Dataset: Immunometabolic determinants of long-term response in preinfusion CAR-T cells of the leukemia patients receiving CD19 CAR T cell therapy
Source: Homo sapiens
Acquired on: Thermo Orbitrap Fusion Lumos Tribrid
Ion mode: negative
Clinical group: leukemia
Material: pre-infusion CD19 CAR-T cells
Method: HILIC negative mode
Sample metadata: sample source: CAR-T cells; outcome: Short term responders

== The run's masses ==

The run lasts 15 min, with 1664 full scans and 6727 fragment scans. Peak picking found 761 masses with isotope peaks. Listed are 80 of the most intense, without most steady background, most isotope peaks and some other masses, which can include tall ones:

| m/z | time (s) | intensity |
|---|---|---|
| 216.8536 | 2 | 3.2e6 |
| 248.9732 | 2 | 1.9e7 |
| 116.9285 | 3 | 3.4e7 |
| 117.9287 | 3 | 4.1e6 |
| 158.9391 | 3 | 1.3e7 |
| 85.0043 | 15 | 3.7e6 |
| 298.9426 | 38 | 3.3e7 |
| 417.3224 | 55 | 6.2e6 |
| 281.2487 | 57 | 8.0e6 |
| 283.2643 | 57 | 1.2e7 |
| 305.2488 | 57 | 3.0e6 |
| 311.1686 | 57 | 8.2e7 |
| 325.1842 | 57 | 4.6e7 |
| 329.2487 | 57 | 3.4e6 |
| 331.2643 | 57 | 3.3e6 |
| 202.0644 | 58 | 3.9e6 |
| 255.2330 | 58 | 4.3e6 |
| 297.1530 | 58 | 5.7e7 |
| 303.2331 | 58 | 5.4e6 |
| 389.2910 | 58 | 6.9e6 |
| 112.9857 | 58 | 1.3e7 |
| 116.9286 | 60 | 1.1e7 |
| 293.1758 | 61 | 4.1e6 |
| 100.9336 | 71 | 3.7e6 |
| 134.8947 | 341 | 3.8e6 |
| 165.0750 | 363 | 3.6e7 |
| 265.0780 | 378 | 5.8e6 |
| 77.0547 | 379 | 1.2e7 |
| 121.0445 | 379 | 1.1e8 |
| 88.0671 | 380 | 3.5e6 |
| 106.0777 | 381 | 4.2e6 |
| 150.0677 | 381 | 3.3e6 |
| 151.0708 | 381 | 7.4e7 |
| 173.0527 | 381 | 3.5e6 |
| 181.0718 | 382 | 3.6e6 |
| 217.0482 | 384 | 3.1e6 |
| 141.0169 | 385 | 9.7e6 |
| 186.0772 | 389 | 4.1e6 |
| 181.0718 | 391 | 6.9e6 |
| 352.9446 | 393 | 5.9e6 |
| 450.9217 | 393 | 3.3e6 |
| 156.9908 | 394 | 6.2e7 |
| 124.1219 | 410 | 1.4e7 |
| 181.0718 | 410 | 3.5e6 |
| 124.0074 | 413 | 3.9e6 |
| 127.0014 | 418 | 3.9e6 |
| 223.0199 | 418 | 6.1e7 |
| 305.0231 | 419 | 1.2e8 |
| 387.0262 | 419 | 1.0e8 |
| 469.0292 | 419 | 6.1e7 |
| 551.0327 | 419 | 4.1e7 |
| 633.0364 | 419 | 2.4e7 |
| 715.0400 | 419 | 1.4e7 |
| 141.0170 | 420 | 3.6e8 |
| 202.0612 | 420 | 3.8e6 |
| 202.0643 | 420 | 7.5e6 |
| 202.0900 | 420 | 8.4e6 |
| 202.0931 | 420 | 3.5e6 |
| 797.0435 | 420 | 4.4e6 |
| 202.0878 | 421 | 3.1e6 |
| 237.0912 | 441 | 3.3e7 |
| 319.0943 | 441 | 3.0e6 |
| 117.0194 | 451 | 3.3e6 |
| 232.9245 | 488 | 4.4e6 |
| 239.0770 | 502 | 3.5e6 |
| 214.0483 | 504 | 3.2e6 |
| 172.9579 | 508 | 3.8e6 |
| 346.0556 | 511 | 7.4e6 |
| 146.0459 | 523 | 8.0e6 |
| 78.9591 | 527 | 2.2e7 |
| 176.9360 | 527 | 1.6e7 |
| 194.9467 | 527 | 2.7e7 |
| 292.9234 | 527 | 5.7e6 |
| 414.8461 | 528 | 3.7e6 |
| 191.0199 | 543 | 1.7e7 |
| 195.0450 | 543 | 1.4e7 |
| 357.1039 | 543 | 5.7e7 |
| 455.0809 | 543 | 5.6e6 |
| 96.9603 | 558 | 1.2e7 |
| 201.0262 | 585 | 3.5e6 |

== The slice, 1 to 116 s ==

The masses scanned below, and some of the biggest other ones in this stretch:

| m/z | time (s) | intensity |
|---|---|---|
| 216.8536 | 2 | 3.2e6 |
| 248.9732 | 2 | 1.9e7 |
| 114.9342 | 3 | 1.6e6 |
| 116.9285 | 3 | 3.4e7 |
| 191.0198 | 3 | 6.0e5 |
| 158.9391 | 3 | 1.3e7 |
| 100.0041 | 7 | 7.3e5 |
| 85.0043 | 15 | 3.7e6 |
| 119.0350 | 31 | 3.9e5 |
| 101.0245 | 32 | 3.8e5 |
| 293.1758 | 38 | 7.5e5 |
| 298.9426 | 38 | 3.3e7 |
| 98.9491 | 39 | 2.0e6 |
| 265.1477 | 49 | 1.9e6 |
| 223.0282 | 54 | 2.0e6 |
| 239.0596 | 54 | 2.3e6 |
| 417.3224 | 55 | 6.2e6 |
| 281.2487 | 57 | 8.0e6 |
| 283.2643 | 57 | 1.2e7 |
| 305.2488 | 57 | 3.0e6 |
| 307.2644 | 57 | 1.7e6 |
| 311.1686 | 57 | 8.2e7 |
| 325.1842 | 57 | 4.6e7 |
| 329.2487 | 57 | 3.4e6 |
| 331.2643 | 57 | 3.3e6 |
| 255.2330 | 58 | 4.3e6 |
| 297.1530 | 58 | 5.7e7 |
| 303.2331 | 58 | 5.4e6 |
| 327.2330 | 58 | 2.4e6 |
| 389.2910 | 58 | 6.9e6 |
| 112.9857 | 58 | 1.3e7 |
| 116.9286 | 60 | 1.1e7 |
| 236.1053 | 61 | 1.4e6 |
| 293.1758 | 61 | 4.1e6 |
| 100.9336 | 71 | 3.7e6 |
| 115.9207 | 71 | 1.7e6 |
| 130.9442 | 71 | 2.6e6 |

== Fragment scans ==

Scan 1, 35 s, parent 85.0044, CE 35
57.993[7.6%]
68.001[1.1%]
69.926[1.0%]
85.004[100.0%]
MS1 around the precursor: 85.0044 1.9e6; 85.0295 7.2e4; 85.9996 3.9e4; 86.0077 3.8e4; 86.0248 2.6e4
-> Likely formula C2H2N2O2 ([M-H]-, ion C2HN2O2-). Estimated probability 0.93.
Peak formulas, by exact mass:
57.993 CNO2- (loss of HCN)
68.001 C2N2O-•
85.004 precursor

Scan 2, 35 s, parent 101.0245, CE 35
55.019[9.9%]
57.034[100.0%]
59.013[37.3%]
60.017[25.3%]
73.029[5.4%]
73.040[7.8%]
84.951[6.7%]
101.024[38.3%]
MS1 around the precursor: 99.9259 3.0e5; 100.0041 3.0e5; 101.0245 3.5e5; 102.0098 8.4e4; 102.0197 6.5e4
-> Composition C4H5O3-; not identified further. Estimated probability 1.00.
Peak formulas, by exact mass:
55.019 C3H3O- (loss of CH2O2)
57.034 C3H5O- (loss of CO2)
59.013 C2H3O2- (loss of C2H2O)
73.029 C3H5O2- (loss of CO)
101.024 precursor

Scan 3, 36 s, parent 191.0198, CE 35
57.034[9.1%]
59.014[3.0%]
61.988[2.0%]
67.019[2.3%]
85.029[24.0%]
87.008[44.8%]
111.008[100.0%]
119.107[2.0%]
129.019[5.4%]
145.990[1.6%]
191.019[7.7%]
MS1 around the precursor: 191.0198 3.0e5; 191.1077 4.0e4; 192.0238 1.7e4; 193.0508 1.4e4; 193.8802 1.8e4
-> [M-H]-, C6H8O7, C(O)(CC(=O)O)(CC(=O)O)C(=O)O, Citric acid [level 2].
Peak formulas, by exact mass:
57.034 C3H5O- (loss of C3H2O6)
59.014 C2H3O2- acetate or sugar cross-ring ion
67.019 C4H3O- (loss of C2H4O6)
85.029 C4H5O2- (loss of C2H2O5)
87.008 C3H3O3- (loss of C3H4O4)
111.008 C5H3O3- (loss of CH4O4)
129.019 C5H5O4- (loss of CH2O3)
191.019 precursor

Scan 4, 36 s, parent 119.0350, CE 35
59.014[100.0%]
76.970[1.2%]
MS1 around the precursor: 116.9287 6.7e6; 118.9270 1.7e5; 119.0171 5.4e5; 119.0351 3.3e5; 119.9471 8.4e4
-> Composition C4H7O4-; not identified further. Estimated probability 1.00.
Peak formulas, by exact mass:
59.014 C2H3O2- (loss of C2H4O2)

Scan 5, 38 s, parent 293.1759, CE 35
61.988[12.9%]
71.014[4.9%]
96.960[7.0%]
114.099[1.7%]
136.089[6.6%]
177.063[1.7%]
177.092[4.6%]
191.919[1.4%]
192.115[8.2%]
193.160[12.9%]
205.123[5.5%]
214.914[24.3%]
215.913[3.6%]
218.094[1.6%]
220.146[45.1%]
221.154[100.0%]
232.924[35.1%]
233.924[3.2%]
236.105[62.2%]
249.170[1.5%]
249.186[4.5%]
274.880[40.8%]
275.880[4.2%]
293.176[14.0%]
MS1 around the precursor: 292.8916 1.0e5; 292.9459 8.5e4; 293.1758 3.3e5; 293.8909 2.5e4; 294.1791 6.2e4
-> Composition C17H25O4-; not identified further. Estimated probability 1.00. Class: Prenol lipids.
Peak formulas, by exact mass:
71.014 C3H3O2-
177.092 C11H13O2- (loss of C6H12O2)
193.160 C13H21O- (loss of C4H4O3)
205.123 C13H17O2- (loss of C4H8O2)
220.146 C14H20O2-•
221.154 C14H21O2- (loss of C3H4O2)
236.105 C13H16O4-•
249.186 C16H25O2- (loss of CO2)
293.176 precursor

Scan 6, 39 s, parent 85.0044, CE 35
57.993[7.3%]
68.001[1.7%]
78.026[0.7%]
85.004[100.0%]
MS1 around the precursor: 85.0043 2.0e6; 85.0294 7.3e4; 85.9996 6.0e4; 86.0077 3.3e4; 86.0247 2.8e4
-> Likely formula C2H2N2O2 ([M-H]-, ion C2HN2O2-). Estimated probability 0.91.
Structure candidates for C2H2N2O2 [M-H]-, most likely first:
1-cyano-N-hydroxyformamide, N#CC(=O)NO, p=24%
not listed, p=76%
Peak formulas, by exact mass:
57.993 CNO2- (loss of HCN)
68.001 C2N2O-•
85.004 precursor

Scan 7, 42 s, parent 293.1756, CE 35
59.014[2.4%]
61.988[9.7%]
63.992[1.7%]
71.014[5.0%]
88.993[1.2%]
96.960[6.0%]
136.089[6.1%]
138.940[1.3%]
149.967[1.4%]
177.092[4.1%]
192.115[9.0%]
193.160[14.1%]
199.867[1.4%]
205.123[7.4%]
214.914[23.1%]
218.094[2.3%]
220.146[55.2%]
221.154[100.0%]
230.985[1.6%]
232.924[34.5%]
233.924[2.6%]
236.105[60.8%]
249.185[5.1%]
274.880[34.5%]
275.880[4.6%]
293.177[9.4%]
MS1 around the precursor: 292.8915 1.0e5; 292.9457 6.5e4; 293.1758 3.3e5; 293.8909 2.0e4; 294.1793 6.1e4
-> Likely formula C17H26O4 ([M-H]-, ion C17H25O4-). Estimated probability 0.98. Class: Prenol lipids.
Structure candidates for C17H26O4 [M-H]-, most likely first:
CC(C)(C)C1=CC(O)(CCC(=O)O)C=C(C(C)(C)C)C1=O, p=30%
2-(3,5-ditert-butyl-4-hydroxyphenoxy)propanoic acid, CC(Oc1cc(C(C)(C)C)c(O)c(C(C)(C)C)c1)C(=O)O, p=4%
CCOC(=O)C1=CC(O)(C(C)(C)C)C(=O)C(C(C)(C)C)=C1, p=3%
not listed, p=63%
Peak formulas, by exact mass:
71.014 C3H3O2-
177.092 C11H13O2- (loss of C6H12O2)
193.160 C13H21O- (loss of C4H4O3)
205.123 C13H17O2- (loss of C4H8O2)
220.146 C14H20O2-•
221.154 C14H21O2- (loss of C3H4O2)
236.105 C13H16O4-•
249.185 C16H25O2- (loss of CO2)
293.177 precursor

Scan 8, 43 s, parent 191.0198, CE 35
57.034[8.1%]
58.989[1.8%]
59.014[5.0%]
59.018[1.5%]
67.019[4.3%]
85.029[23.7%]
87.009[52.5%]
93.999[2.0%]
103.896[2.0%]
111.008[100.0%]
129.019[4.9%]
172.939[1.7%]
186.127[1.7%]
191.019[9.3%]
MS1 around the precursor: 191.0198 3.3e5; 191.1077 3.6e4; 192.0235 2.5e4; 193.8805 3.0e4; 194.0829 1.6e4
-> Putatively Citric acid (C6H8O7, [M-H]-): O=C(O)CC(O)(CC(=O)O)C(=O)O. Belongs to Organic acids and derivatives > Carboxylic acids and derivatives.
Peak formulas, by exact mass:
57.034 C3H5O- (loss of C3H2O6)
59.014 C2H3O2- acetate or sugar cross-ring ion
67.019 C4H3O- (loss of C2H4O6)
85.029 C4H5O2- (loss of C2H2O5)
87.009 C3H3O3- (loss of C3H4O4)
111.008 C5H3O3- (loss of CH4O4)
129.019 C5H5O4- (loss of CH2O3)
191.019 precursor

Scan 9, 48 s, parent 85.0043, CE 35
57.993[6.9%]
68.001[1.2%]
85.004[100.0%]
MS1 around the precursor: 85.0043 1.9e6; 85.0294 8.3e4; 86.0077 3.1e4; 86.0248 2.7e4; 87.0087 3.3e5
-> Likely formula C2H2N2O2 ([M-H]-, ion C2HN2O2-). Estimated probability 0.99.
Structure candidates for C2H2N2O2 [M-H]-, most likely first:
1-cyano-N-hydroxyformamide, N#CC(=O)NO, p=50%
Furoxan, [O-][n+]1ccno1, p=7%
not listed, p=43%
Peak formulas, by exact mass:
57.993 CNO2- (loss of HCN)
68.001 C2N2O-•
85.004 precursor

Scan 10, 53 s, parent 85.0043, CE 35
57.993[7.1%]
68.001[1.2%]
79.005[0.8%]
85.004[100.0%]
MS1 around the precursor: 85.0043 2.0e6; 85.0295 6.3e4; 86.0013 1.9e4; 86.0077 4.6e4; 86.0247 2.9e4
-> Likely formula C2H2N2O2 ([M-H]-, ion C2HN2O2-). Estimated probability 0.93.
Structure candidates for C2H2N2O2 [M-H]-, most likely first:
1-cyano-N-hydroxyformamide, N#CC(=O)NO, p=26%
not listed, p=74%
Peak formulas, by exact mass:
57.993 CNO2- (loss of HCN)
68.001 C2N2O-•
85.004 precursor

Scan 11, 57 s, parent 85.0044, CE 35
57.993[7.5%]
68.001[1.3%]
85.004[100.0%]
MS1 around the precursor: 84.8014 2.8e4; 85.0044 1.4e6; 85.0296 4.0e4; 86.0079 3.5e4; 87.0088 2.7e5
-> Likely formula C2H2N2O2 ([M-H]-, ion C2HN2O2-). Estimated probability 0.99.
Structure candidates for C2H2N2O2 [M-H]-, most likely first:
1-cyano-N-hydroxyformamide, N#CC(=O)NO, p=50%
Furoxan, [O-][n+]1ccno1, p=7%
not listed, p=43%
Peak formulas, by exact mass:
57.993 CNO2- (loss of HCN)
68.001 C2N2O-•
85.004 precursor

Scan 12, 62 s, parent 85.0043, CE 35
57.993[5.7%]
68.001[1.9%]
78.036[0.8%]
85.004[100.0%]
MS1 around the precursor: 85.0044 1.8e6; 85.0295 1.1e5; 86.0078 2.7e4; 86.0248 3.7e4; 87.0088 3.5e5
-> Likely formula C2H2N2O2 ([M-H]-, ion C2HN2O2-). Estimated probability 0.91.
Structure candidates for C2H2N2O2 [M-H]-, most likely first:
1-cyano-N-hydroxyformamide, N#CC(=O)NO, p=26%
Furoxan, [O-][n+]1ccno1, p=4%
not listed, p=70%
Peak formulas, by exact mass:
57.993 CNO2- (loss of HCN)
68.001 C2N2O-•
85.004 precursor

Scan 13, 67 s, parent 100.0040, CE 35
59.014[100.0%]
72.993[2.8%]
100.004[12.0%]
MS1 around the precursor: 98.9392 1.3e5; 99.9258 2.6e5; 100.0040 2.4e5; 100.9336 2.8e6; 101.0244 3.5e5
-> Likely formula C3H3NO3 ([M-H]-, ion C3H2NO3-). Much of the strong signal is not assigned to this ion. The spectrum may be mixed.

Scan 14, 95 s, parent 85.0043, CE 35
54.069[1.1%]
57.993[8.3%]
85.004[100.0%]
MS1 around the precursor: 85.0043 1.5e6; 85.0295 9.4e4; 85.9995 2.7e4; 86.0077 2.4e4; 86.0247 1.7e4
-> Likely formula C2H2N2O2 ([M-H]-, ion C2HN2O2-). Estimated probability 0.92.
Peak formulas, by exact mass:
57.993 CNO2- (loss of HCN)
85.004 precursor

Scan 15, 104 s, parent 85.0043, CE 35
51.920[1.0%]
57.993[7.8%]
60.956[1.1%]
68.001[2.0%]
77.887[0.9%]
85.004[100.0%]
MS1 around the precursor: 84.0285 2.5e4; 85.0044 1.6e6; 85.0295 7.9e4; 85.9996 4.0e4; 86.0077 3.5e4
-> Likely formula C2H2N2O2 ([M-H]-, ion C2HN2O2-). Estimated probability 0.98.
Structure candidates for C2H2N2O2 [M-H]-, most likely first:
1-cyano-N-hydroxyformamide, N#CC(=O)NO, p=44%
Furoxan, [O-][n+]1ccno1, p=9%
not listed, p=47%
Peak formulas, by exact mass:
57.993 CNO2- (loss of HCN)
68.001 C2N2O-•
85.004 precursor

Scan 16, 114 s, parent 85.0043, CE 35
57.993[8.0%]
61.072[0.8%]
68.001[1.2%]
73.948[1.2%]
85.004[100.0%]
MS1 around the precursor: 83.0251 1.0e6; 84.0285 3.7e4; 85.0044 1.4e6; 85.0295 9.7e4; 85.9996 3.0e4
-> Likely formula C2H2N2O2 ([M-H]-, ion C2HN2O2-). Estimated probability 0.92.
Structure candidates for C2H2N2O2 [M-H]-, most likely first:
1-cyano-N-hydroxyformamide, N#CC(=O)NO, p=24%
not listed, p=76%
Peak formulas, by exact mass:
57.993 CNO2- (loss of HCN)
68.001 C2N2O-•
85.004 precursor

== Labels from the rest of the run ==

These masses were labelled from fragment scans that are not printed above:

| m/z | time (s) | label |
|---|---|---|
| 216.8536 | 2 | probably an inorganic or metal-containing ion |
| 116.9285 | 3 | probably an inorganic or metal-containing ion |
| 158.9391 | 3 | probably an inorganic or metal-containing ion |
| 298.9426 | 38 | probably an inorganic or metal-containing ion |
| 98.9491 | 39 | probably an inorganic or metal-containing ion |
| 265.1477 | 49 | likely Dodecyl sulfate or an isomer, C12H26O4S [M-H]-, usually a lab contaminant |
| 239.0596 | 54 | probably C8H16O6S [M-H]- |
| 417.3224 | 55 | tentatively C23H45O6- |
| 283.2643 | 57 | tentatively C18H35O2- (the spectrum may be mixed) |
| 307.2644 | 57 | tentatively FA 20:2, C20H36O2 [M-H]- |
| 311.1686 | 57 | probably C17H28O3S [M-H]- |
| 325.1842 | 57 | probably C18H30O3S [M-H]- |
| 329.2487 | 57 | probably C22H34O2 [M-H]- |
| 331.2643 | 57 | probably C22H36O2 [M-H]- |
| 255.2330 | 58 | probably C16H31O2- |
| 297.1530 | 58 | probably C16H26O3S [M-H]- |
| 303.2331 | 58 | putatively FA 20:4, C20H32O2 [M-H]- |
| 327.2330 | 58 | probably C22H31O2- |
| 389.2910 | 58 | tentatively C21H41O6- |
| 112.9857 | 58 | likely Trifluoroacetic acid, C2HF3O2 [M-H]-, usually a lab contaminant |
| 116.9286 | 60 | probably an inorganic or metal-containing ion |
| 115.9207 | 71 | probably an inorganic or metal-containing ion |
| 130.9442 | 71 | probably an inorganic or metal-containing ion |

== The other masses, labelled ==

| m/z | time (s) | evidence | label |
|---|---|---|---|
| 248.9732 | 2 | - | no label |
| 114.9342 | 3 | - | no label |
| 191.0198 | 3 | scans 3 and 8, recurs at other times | putatively Citric acid, C6H8O7 [M-H]- (perhaps background, or a peak's tail) |
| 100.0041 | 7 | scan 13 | probably C3H3NO3 [M-H]- (the spectrum may be mixed) |
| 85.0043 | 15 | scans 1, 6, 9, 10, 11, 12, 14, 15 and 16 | probably C2H2N2O2 [M-H]- |
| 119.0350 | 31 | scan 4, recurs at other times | C4H7O4- (perhaps background, or a peak's tail) |
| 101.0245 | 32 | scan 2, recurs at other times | C4H5O3- (perhaps background, or a peak's tail) |
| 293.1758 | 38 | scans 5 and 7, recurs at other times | probably C17H26O4 [M-H]- (perhaps background, or a peak's tail) |
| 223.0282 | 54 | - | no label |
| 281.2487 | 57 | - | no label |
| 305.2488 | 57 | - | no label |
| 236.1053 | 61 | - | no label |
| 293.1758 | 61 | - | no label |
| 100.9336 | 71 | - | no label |